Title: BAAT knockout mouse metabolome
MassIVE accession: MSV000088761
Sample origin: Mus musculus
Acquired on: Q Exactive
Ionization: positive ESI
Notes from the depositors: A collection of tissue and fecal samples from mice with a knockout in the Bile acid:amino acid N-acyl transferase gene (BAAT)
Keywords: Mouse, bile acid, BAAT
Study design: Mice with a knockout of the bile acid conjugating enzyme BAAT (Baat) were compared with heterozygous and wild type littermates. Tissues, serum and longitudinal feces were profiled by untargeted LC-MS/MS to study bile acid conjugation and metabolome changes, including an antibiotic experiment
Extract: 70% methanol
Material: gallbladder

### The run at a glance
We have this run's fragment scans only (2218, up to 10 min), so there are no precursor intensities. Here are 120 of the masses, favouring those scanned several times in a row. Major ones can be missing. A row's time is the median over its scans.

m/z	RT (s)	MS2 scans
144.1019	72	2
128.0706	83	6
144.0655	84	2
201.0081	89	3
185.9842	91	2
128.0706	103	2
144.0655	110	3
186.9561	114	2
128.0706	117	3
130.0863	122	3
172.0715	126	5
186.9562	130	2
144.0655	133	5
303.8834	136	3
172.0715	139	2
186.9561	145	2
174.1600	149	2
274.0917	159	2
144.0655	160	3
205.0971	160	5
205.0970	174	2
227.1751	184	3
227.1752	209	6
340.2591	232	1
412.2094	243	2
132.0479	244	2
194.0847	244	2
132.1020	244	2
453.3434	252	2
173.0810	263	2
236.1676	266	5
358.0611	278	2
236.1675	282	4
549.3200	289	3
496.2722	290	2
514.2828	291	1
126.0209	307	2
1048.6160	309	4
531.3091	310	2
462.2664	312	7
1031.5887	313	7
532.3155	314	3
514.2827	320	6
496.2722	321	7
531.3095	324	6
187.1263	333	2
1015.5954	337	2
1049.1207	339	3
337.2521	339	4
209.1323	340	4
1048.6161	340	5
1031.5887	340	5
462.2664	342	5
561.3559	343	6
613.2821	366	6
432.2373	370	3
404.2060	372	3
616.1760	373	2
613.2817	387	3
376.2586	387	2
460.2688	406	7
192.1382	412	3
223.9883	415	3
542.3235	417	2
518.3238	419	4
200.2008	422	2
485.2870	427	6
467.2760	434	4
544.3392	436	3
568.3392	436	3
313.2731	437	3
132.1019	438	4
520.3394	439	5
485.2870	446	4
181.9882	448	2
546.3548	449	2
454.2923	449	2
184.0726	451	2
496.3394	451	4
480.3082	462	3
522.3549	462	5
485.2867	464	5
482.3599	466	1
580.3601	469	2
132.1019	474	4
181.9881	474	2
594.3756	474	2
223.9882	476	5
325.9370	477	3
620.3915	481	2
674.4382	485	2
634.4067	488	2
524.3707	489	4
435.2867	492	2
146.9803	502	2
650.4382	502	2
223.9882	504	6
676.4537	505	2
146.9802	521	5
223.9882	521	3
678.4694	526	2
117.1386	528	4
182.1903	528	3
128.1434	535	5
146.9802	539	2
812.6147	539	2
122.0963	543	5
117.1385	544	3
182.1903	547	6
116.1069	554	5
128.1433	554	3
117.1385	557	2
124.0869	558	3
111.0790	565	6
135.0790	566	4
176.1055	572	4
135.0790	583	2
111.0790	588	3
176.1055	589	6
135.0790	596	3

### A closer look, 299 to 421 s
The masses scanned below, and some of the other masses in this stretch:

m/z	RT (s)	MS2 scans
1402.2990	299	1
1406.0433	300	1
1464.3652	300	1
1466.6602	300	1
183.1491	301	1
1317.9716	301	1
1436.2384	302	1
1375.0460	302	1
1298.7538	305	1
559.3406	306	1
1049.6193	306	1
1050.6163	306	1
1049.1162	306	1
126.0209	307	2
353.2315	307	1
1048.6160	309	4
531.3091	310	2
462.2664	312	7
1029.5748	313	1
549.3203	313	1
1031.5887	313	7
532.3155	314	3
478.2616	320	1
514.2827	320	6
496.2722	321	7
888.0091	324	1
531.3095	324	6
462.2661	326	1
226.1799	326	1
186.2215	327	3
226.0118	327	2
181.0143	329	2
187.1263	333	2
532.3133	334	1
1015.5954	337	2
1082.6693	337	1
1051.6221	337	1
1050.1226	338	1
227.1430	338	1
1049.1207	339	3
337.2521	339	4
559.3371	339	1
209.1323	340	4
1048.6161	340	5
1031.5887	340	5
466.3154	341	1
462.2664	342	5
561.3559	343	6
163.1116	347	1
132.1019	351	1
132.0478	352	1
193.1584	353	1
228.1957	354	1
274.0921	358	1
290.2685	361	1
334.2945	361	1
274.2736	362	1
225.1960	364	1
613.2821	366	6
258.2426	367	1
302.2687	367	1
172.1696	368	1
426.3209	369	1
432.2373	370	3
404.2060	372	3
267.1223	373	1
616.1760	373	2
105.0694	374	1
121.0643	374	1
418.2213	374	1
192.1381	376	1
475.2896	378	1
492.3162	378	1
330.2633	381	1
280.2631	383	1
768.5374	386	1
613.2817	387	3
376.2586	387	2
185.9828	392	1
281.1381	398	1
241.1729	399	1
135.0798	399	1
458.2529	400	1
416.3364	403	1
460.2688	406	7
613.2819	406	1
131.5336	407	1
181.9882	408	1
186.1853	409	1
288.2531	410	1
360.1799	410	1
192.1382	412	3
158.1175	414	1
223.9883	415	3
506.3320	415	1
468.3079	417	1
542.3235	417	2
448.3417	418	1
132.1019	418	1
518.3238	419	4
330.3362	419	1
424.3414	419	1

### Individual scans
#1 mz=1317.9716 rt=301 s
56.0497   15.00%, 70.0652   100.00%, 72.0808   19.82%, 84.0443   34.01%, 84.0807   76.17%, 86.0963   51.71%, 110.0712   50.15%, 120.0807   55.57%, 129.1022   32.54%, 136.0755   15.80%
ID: Low-mass fragments fit 120.0807 C8H10N+, 110.0712 C5H8N3+, 86.0963 C5H12N+, 84.0807 C5H10N+, 70.0652 C4H8N+. Possible markers: 120.0807 (phenylalanine immonium), 110.0712 (histidine immonium), 86.0963 (leucine or isoleucine immonium). No confident formula. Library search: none.

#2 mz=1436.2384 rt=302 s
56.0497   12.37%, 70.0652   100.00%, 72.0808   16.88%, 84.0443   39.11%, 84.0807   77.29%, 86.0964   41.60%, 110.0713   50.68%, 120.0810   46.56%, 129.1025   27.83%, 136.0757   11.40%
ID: Low-mass fragments fit 120.0810 C8H10N+, 110.0713 C5H8N3+, 86.0964 C5H12N+, 84.0807 C5H10N+, 70.0652 C4H8N+. Possible markers: 120.0810 (phenylalanine immonium), 110.0713 (histidine immonium), 86.0964 (leucine or isoleucine immonium). No confident formula. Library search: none.

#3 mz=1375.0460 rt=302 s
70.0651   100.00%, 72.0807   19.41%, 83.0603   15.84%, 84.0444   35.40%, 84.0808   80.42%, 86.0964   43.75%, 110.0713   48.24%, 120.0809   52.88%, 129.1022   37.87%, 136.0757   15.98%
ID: Low-mass fragments fit 120.0809 C8H10N+, 110.0713 C5H8N3+, 86.0964 C5H12N+, 84.0808 C5H10N+, 70.0651 C4H8N+. Possible markers: 120.0809 (phenylalanine immonium), 110.0713 (histidine immonium), 86.0964 (leucine or isoleucine immonium). No confident formula. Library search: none.

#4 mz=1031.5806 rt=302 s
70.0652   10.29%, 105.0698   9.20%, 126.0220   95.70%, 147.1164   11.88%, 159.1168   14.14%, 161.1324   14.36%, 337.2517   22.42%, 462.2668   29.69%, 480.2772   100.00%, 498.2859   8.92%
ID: Low-mass fragments fit 161.1324 C12H17+, 159.1168 C12H15+, 147.1164 C11H15+, 105.0698 C8H9+, 70.0652 C4H8N+. No confident formula. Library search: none.

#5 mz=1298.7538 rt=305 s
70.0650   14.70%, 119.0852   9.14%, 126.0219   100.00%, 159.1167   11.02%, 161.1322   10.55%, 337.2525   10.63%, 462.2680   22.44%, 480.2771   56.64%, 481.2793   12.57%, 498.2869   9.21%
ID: Ion formula probably C66H100N13O14+. This ion alone may not settle the call. (p = 0.56)

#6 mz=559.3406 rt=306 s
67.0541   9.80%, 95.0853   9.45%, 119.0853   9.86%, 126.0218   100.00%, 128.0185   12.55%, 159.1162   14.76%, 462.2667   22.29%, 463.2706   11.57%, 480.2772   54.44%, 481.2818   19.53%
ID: Ion formula probably C28H51N2O7S+. This ion alone may not settle the call. (p = 0.75)

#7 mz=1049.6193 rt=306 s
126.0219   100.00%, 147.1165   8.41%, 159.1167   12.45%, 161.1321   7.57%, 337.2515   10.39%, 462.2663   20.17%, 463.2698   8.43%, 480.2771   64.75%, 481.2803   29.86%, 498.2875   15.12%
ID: Low-mass fragments fit 161.1321 C12H17+, 159.1167 C12H15+, 147.1165 C11H15+. No confident formula. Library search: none.

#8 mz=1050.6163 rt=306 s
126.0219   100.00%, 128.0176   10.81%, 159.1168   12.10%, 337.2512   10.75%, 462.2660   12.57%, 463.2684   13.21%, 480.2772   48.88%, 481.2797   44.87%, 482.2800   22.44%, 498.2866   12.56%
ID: Low-mass fragments fit 159.1168 C12H15+. No confident formula. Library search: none.

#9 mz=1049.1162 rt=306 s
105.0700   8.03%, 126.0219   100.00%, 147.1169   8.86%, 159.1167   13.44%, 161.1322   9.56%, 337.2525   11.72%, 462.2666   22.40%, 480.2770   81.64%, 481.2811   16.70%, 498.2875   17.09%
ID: Low-mass fragments fit 161.1322 C12H17+, 159.1167 C12H15+, 147.1169 C11H15+, 105.0700 C8H9+. No confident formula. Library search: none.

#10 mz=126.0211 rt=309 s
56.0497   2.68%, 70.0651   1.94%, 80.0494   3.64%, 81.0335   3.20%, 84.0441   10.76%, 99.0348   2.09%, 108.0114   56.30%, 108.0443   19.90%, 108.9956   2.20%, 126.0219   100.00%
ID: Losses from the precursor: H2O to 108.0114. Tentatively Taurine, NCCS(=O)(=O)O (C2H7NO3S, [M+H]+). (p = 0.60).
Structure candidates for C2H7NO3S [M+H]+, most likely first: Taurine, NCCS(=O)(=O)O, p=0.60 | none of these, p=0.40

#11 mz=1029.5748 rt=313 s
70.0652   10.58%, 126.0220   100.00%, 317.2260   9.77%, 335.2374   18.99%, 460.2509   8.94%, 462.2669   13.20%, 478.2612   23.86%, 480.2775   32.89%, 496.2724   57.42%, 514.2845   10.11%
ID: Low-mass fragments fit 70.0652 C4H8N+. No confident formula. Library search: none.

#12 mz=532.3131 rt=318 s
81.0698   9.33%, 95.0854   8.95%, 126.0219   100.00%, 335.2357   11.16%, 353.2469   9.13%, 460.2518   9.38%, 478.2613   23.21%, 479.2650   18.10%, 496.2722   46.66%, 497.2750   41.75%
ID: Losses from the precursor: H2O + NH3 to 497.2750. Ion C26H47N2O7S+, likely [M+NH4]+ of C26H43NO7S; structure open. (p = 0.82) Likely class: Steroids and steroid derivatives. What was isolated is the M+1 isotope of that ion.

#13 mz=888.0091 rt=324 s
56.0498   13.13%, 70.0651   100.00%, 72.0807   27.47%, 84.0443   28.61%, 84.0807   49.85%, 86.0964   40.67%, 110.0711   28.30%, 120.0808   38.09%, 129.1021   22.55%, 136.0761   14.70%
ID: Low-mass fragments fit 120.0808 C8H10N+, 86.0964 C5H12N+, 84.0807 C5H10N+, 84.0443 C4H6NO+, 70.0651 C4H8N+. Possible markers: 120.0808 (phenylalanine immonium), 86.0964 (leucine or isoleucine immonium), 84.0807 (lysine or pipecolate immonium). No confident formula. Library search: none.

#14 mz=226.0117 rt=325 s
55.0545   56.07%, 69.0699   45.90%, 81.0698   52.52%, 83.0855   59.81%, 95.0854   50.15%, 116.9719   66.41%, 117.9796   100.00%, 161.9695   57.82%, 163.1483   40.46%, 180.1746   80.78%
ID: Reads as inorganic or metal-containing ion. A better scan would help confirm this. (p = 0.78)

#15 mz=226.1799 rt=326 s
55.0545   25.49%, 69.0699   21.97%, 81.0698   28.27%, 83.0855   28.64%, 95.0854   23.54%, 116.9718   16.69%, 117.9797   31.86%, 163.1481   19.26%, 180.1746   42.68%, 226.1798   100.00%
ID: Losses from the precursor: CH2O2 to 180.1746. Ion formula probably C13H24NO2+. (p = 0.81).
Structure candidates for C13H25NO3 [M+H-H2O]+, most likely first: 13-amino-13-oxotridecanoic acid, NC(=O)CCCCCCCCCCCC(=O)O (in silico), p=0.11 | none of these, p=0.89

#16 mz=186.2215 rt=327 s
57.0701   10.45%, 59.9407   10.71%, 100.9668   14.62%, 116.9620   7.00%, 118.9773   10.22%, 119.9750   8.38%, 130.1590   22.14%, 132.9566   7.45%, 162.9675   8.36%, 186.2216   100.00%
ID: Losses from the precursor: C4H8 to 130.1590. Ion formula C12H28N+; adduct and structure open.

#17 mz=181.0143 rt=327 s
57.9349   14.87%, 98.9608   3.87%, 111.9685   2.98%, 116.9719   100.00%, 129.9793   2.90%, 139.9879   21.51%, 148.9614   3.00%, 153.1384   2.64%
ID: Reads as inorganic or metal-containing ion. (p = 0.80)

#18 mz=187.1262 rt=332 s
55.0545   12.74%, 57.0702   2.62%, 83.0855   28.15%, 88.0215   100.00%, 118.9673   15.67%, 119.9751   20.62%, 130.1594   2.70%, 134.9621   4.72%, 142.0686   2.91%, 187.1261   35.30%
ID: [M+H]+ of C9H18N2S, probably 3-cyclohexyl-1,1-dimethylthiourea, CN(C)C(=S)NC1CCCCC1. (p = 0.74).
Structure candidates for C9H18N2S [M+H]+, most likely first: 3-cyclohexyl-1,1-dimethylthiourea, CN(C)C(=S)NC1CCCCC1, p=0.74 | none of these, p=0.26

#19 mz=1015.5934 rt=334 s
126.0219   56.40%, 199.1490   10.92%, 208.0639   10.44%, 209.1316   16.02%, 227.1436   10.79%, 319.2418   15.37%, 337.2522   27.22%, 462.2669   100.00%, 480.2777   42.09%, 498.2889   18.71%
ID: No confident formula. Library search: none.

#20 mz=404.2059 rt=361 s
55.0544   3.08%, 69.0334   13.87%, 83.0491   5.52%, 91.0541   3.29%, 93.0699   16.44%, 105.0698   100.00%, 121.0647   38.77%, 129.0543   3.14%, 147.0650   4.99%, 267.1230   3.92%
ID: Ion C22H30NO6+, likely [M+NH4]+ of C22H26O6; structure open. (p = 0.97).
Structure candidates for C22H26O6 [M+NH4]+, most likely first: Cc1ccc(C2OC3COC(c4ccc(C)cc4)OC3C(C(O)CO)O2)cc1, p=0.47 | Cc1ccc(C2OCC(C(O)C(O)C3COC(c4ccc(C)cc4)O3)O2)cc1, p=0.09 | Cc1ccccc1C1OC2COC(c3ccccc3C)OC2C(C(O)CO)O1, p=0.04 | Cc1ccc(C2OCC(C3OC(c4ccc(C)cc4)OC3C(O)CO)O2)cc1, p=0.03 | none of these, p=0.37

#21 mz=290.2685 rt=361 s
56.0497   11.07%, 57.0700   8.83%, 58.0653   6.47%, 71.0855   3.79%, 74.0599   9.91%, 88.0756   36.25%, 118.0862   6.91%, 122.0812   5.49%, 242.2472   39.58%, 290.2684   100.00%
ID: Ion formula C16H36NO3+; adduct and structure open. (p = 0.99)

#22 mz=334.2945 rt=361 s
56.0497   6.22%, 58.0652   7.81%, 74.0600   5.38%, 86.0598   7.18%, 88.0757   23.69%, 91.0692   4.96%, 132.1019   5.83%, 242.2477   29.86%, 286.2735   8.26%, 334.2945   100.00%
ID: Ion formula C18H40NO4+; adduct and structure open. (p = 0.97)

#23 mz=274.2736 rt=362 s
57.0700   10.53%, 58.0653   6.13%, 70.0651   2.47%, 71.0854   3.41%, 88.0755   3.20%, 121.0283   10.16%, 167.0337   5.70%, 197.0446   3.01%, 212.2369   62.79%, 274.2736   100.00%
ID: Ion C16H36NO2+, likely [M+H]+ of C16H35NO2; structure open. (p = 0.96).
Structure candidates for C16H35NO2 [M+H]+, most likely first: 2-[2-(dodecylamino)ethoxy]ethanol, CCCCCCCCCCCCNCCOCCO, p=0.08 | Lauryldiethanolamine, CCCCCCCCCCCCN(CCO)CCO, p=0.05 | none of these, p=0.87

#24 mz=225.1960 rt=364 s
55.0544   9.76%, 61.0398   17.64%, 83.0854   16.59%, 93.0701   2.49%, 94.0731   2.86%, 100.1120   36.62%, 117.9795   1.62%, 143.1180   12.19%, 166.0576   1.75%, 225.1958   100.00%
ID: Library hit: Dicyclohexylurea; C13H24N2O; [M+H]+; O=C(NC1CCCCC1)NC1CCCCC1.

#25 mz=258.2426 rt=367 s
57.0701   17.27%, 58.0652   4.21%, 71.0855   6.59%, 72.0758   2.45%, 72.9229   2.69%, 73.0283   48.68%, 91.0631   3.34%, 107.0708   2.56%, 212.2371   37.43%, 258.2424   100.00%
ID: Ion C15H32NO2+, likely [M+H]+ of C15H31NO2; structure open. (p = 0.85)

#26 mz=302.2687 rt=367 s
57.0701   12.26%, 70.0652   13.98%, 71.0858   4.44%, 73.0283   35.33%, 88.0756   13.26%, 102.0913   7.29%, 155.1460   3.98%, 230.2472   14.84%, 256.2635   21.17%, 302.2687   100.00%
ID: Ion C17H36NO3+, likely [M+H]+ of C17H35NO3; structure open. (p = 0.76)

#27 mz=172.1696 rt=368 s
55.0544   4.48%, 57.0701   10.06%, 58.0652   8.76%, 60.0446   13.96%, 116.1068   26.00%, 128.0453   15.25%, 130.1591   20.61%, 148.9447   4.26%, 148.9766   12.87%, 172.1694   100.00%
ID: Ion C10H22NO+, likely [M+H]+ of C10H21NO; structure open. (p = 0.94).
Structure candidates for C10H21NO [M+H]+, most likely first: N,N-Dibutylacetamide, CCCCN(CCCC)C(C)=O, p=0.12 | none of these, p=0.88

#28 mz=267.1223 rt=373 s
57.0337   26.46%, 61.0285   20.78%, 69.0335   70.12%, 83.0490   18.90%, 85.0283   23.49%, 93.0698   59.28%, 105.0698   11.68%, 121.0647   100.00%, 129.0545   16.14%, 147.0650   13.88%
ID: Ion formula C14H19O5+; adduct and structure open. (p = 1.00)

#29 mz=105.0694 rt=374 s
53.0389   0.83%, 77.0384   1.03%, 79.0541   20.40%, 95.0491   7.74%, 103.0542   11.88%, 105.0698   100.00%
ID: Ion formula C8H9+; adduct and structure open. (p = 1.00)

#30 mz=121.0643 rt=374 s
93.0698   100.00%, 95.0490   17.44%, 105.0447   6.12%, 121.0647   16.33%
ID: Ion formula C8H9O+; adduct and structure open. (p = 1.00)

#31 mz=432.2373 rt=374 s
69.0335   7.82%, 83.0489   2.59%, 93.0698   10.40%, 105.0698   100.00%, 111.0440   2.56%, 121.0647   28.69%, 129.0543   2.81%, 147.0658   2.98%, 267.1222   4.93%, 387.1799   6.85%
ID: Ion formula probably C24H34NO6+. (p = 0.85)

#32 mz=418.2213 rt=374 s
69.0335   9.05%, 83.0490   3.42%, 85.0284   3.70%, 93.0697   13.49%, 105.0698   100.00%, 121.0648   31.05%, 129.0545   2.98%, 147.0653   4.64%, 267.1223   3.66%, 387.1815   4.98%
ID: Formula C22H29N5O2 ([M+Na]+), rings plus double bonds: 11. No structure assigned.

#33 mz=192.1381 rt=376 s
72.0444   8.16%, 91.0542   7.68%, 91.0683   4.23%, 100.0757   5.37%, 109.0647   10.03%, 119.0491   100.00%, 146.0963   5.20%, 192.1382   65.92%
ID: DEET, C12H17NO, [M+H]+, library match (level 2). SMILES CCN(CC)C(=O)c1cccc(C)c1

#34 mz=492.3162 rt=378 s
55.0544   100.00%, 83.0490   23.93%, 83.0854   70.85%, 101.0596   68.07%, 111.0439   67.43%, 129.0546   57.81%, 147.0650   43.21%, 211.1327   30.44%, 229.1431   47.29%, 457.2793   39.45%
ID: Ion C24H46NO9+, likely [M+NH4]+ of C24H42O9; structure open. (p = 0.99).
Structure candidates for C24H42O9 [M+NH4]+, most likely first: O=C(O)CCCCC(=O)OCCCCCCOC(=O)CCCCC(=O)OCCCCCCO (in silico), p=0.20 | none of these, p=0.80

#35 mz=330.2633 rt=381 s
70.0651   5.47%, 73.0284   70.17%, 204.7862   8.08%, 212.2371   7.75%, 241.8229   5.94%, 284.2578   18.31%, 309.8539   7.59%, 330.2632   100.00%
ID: Ion formula C18H36NO4+; adduct and structure open. (p = 0.99)

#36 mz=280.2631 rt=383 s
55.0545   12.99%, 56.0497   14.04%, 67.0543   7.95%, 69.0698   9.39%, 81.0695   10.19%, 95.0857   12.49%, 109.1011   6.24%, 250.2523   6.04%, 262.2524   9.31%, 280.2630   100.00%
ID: Ion formula C18H34NO+; adduct and structure open. (p = 0.99)

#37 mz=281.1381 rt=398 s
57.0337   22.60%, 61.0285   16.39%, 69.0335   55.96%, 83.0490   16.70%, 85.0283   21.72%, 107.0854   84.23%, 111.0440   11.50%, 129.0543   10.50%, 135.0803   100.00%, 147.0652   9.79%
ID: Ion formula C15H21O5+; adduct and structure open. (p = 1.00).
Structure candidates for C15H22O6 [M+H-H2O]+, most likely first: Cc1ccc(C2OC(CO)C(O)C(C(O)CO)O2)cc1C, p=0.27 | Cc1ccc(C2OCC(O)C(C(O)C(O)CO)O2)cc1C, p=0.09 | Cc1ccc(C2OCC(O)C(C(O)C(O)CO)O2)c(C)c1, p=0.07 | none of these, p=0.57

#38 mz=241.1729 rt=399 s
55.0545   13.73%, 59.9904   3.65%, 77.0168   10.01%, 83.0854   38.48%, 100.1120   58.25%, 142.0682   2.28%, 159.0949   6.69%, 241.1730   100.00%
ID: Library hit: N,N'-Dicyclohexylthiourea; C13H24N2S; [M+H]+; S=C(NC1CCCCC1)NC1CCCCC1.

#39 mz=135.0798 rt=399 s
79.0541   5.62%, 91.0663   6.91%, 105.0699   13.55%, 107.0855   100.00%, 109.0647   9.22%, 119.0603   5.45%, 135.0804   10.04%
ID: Ion formula C9H11O+; adduct and structure open. May be an in-source fragment. (p = 1.00)

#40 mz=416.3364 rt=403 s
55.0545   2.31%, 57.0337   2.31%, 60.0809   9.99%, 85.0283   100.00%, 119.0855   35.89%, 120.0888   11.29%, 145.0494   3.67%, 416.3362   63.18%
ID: Lipid: CAR 16:0;O (C23H45NO5, [M+H]+).

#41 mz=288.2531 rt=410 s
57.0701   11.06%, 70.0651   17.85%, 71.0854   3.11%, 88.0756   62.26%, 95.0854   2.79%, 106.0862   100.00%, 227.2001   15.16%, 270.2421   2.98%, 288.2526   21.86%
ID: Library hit: Lauryl diethanolamide; C16H33NO3; [M+H]+; CCCCCCCCCCCC(=O)N(CCO)CCO. The spectrum does not place double bonds or branches.

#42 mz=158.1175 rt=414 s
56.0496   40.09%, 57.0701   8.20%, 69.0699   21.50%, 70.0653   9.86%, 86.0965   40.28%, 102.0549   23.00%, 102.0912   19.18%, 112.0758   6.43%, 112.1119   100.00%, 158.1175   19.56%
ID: Ion C8H16NO2+, likely [M+H]+ of C8H15NO2; structure open. (p = 0.86).
Structure candidates for C8H15NO2 [M+H]+, most likely first: 2-(ethenylamino)-4-methylpentanoic acid, C=CNC(CC(C)C)C(=O)O, p=0.13 | 2-methyl-4-(2-methylpropyl)-1,3-oxazolidin-5-one, CC(C)CC1NC(C)OC1=O, p=0.04 | none of these, p=0.83

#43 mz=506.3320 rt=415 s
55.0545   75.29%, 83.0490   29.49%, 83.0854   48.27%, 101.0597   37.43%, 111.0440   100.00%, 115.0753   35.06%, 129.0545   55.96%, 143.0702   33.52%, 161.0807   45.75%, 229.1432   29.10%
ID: Ion C25H48NO9+, likely [M+NH4]+ of C25H44O9; structure open. (p = 0.98).
Structure candidates for C25H44O9 [M+NH4]+, most likely first: COC(=O)CCCCC(=O)OCCCCCCOC(=O)CCCCC(=O)OCCCCCCO (in silico), p=0.15 | none of these, p=0.85

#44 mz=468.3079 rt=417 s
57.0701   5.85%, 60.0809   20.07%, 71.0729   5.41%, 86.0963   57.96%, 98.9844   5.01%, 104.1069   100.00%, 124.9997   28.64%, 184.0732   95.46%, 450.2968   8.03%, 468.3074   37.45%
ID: Fragments are those of a lysophosphatidylcholine. Mass fits LPC 14:0, C22H46NO7P, as [M+H]+. Branching and the place of the chain on the backbone are not determined.

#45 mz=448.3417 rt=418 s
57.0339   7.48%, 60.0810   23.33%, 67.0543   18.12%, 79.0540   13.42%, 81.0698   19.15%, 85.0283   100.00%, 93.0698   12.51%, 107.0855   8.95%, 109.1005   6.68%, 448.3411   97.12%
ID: [M+H]+ of CAR 20:4, C27H45NO4; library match, given at the level the spectrum supports.

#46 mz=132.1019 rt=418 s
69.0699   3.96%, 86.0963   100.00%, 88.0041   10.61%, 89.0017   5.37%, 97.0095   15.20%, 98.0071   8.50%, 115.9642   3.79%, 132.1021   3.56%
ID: Ion C6H14NO2+, likely [M+H]+ of C6H13NO2; structure open. (p = 1.00). Likely class: Carboxylic acids and derivatives.
Structure candidates for C6H13NO2 [M+H]+, most likely first: Leucine, CC(C)CC(N)C(=O)O, p=0.13 | Isoleucine, CCC(C)C(N)C(=O)O, p=0.06 | Norleucine, CCCCC(N)C(=O)O, p=0.04 | none of these, p=0.77

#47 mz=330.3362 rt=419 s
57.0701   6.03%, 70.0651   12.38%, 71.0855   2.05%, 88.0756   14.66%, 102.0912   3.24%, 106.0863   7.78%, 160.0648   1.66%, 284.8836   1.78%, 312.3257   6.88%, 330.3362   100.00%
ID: Ion formula C20H44NO2+; adduct and structure open. (p = 1.00)

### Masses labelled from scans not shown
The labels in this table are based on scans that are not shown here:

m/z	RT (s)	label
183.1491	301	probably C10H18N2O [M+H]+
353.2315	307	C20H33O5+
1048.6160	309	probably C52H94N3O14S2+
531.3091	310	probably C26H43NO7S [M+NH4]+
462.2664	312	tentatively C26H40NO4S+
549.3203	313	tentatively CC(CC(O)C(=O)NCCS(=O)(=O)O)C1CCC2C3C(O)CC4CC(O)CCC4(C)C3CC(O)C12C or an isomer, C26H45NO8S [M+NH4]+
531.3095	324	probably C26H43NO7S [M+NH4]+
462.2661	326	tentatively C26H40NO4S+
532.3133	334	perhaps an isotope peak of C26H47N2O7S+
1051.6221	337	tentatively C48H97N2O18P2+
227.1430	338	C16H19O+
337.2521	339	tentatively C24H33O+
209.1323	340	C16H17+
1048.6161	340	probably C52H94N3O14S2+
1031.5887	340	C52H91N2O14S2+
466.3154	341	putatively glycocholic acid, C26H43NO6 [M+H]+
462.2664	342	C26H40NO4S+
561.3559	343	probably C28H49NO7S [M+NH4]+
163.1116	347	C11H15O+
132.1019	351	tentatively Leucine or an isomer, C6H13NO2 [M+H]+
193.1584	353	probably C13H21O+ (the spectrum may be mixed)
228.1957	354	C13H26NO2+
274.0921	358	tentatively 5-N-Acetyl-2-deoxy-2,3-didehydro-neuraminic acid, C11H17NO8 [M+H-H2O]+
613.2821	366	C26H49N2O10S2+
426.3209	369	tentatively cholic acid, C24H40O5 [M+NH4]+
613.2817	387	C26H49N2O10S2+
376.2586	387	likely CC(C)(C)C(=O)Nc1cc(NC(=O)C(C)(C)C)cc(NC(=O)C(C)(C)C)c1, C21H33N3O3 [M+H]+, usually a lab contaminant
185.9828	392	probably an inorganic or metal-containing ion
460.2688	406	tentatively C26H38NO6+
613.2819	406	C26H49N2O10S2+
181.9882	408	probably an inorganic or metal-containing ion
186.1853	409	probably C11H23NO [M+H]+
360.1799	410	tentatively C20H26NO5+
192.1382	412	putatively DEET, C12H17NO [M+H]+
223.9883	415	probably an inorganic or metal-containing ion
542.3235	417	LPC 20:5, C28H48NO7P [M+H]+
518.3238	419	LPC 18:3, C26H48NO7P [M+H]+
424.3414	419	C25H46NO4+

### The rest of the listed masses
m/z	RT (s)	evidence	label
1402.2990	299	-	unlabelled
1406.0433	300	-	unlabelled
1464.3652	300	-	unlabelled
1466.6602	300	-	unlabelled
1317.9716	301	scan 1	unlabelled
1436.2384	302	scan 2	unlabelled
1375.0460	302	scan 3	unlabelled
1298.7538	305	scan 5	tentatively C66H100N13O14+
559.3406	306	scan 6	tentatively C28H51N2O7S+
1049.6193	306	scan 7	unlabelled
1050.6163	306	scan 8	unlabelled
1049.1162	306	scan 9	unlabelled
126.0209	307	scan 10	tentatively Taurine, C2H7NO3S [M+H]+
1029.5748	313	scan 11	unlabelled
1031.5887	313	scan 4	unlabelled
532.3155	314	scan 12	perhaps an isotope peak of C26H47N2O7S+
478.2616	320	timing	probably [M+H-2H2O]+ of the molecule that gives 531.3095 (C26H43NO7S)
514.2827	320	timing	probably [M+H]+ of the molecule that gives 531.3095 (C26H43NO7S)
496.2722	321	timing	probably [M+H-H2O]+ of the molecule that gives 531.3095 (C26H43NO7S)
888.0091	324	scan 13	unlabelled
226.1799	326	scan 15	tentatively C13H24NO2+
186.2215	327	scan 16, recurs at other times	probably C12H28N+ (perhaps background, or a peak's tail)
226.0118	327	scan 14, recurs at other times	probably an inorganic or metal-containing ion (perhaps background, or a peak's tail)
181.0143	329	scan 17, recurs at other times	probably an inorganic or metal-containing ion (perhaps background, or a peak's tail)
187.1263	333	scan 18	likely 3-cyclohexyl-1,1-dimethylthiourea, C9H18N2S [M+H]+
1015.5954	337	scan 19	unlabelled
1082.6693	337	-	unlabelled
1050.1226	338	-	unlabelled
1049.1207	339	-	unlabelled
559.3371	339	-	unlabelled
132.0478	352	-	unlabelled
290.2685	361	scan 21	C16H36NO3+
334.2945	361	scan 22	C18H40NO4+
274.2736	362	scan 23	probably C16H35NO2 [M+H]+
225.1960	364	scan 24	putatively Dicyclohexylurea, C13H24N2O [M+H]+, usually a lab contaminant
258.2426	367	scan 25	probably C15H31NO2 [M+H]+
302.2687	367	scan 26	probably C17H35NO3 [M+H]+
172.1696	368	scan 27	probably C10H21NO [M+H]+
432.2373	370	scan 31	tentatively C24H34NO6+
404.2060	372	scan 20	probably C22H26O6 [M+NH4]+
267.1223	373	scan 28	C14H19O5+
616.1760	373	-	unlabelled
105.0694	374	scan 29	C8H9+
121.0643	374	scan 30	C8H9O+
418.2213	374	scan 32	probably C22H29N5O2 [M+Na]+
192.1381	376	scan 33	putatively DEET, C12H17NO [M+H]+
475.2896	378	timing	probably [M+H]+ of the molecule that gives 492.3162 (C24H42O9)
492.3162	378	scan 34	probably C24H42O9 [M+NH4]+
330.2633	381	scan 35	C18H36NO4+
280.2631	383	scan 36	C18H34NO+
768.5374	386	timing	probably [2M+NH4]+ of the molecule that gives 376.2586 (C21H33N3O3), usually a lab contaminant
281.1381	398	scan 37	C15H21O5+
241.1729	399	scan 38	putatively N,N'-Dicyclohexylthiourea, C13H24N2S [M+H]+, usually a lab contaminant
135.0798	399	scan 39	C9H11O+
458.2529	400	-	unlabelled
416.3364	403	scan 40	CAR 16:0;O, C23H45NO5 [M+H]+
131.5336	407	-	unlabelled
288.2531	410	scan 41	putatively Lauryl diethanolamide or an isomer, C16H33NO3 [M+H]+, usually a lab contaminant
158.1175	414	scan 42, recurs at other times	probably C8H15NO2 [M+H]+ (perhaps background, or a peak's tail)
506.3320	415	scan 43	probably C25H44O9 [M+NH4]+
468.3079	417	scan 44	LPC 14:0, C22H46NO7P [M+H]+
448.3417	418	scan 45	putatively CAR 20:4, C27H45NO4 [M+H]+
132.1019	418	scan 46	probably C6H13NO2 [M+H]+
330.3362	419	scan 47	C20H44NO2+

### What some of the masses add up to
- At 324 s, 4 masses probably come from one molecule, C26H43NO7S: 531.3095 [M+NH4]+, 514.2827 [M+H]+, 496.2722 [M+H-H2O]+ and 478.2616 [M+H-2H2O]+.
- At 378 s, 2 masses probably come from one molecule, C24H42O9: 492.3162 [M+NH4]+ and 475.2896 [M+H]+.
- At 387 s, 2 masses probably come from one molecule, likely CC(C)(C)C(=O)Nc1cc(NC(=O)C(C)(C)C)cc(NC(=O)C(C)(C)C)c1 (C21H33N3O3), usually a lab contaminant: 376.2586 [M+H]+ and 768.5374 [2M+NH4]+.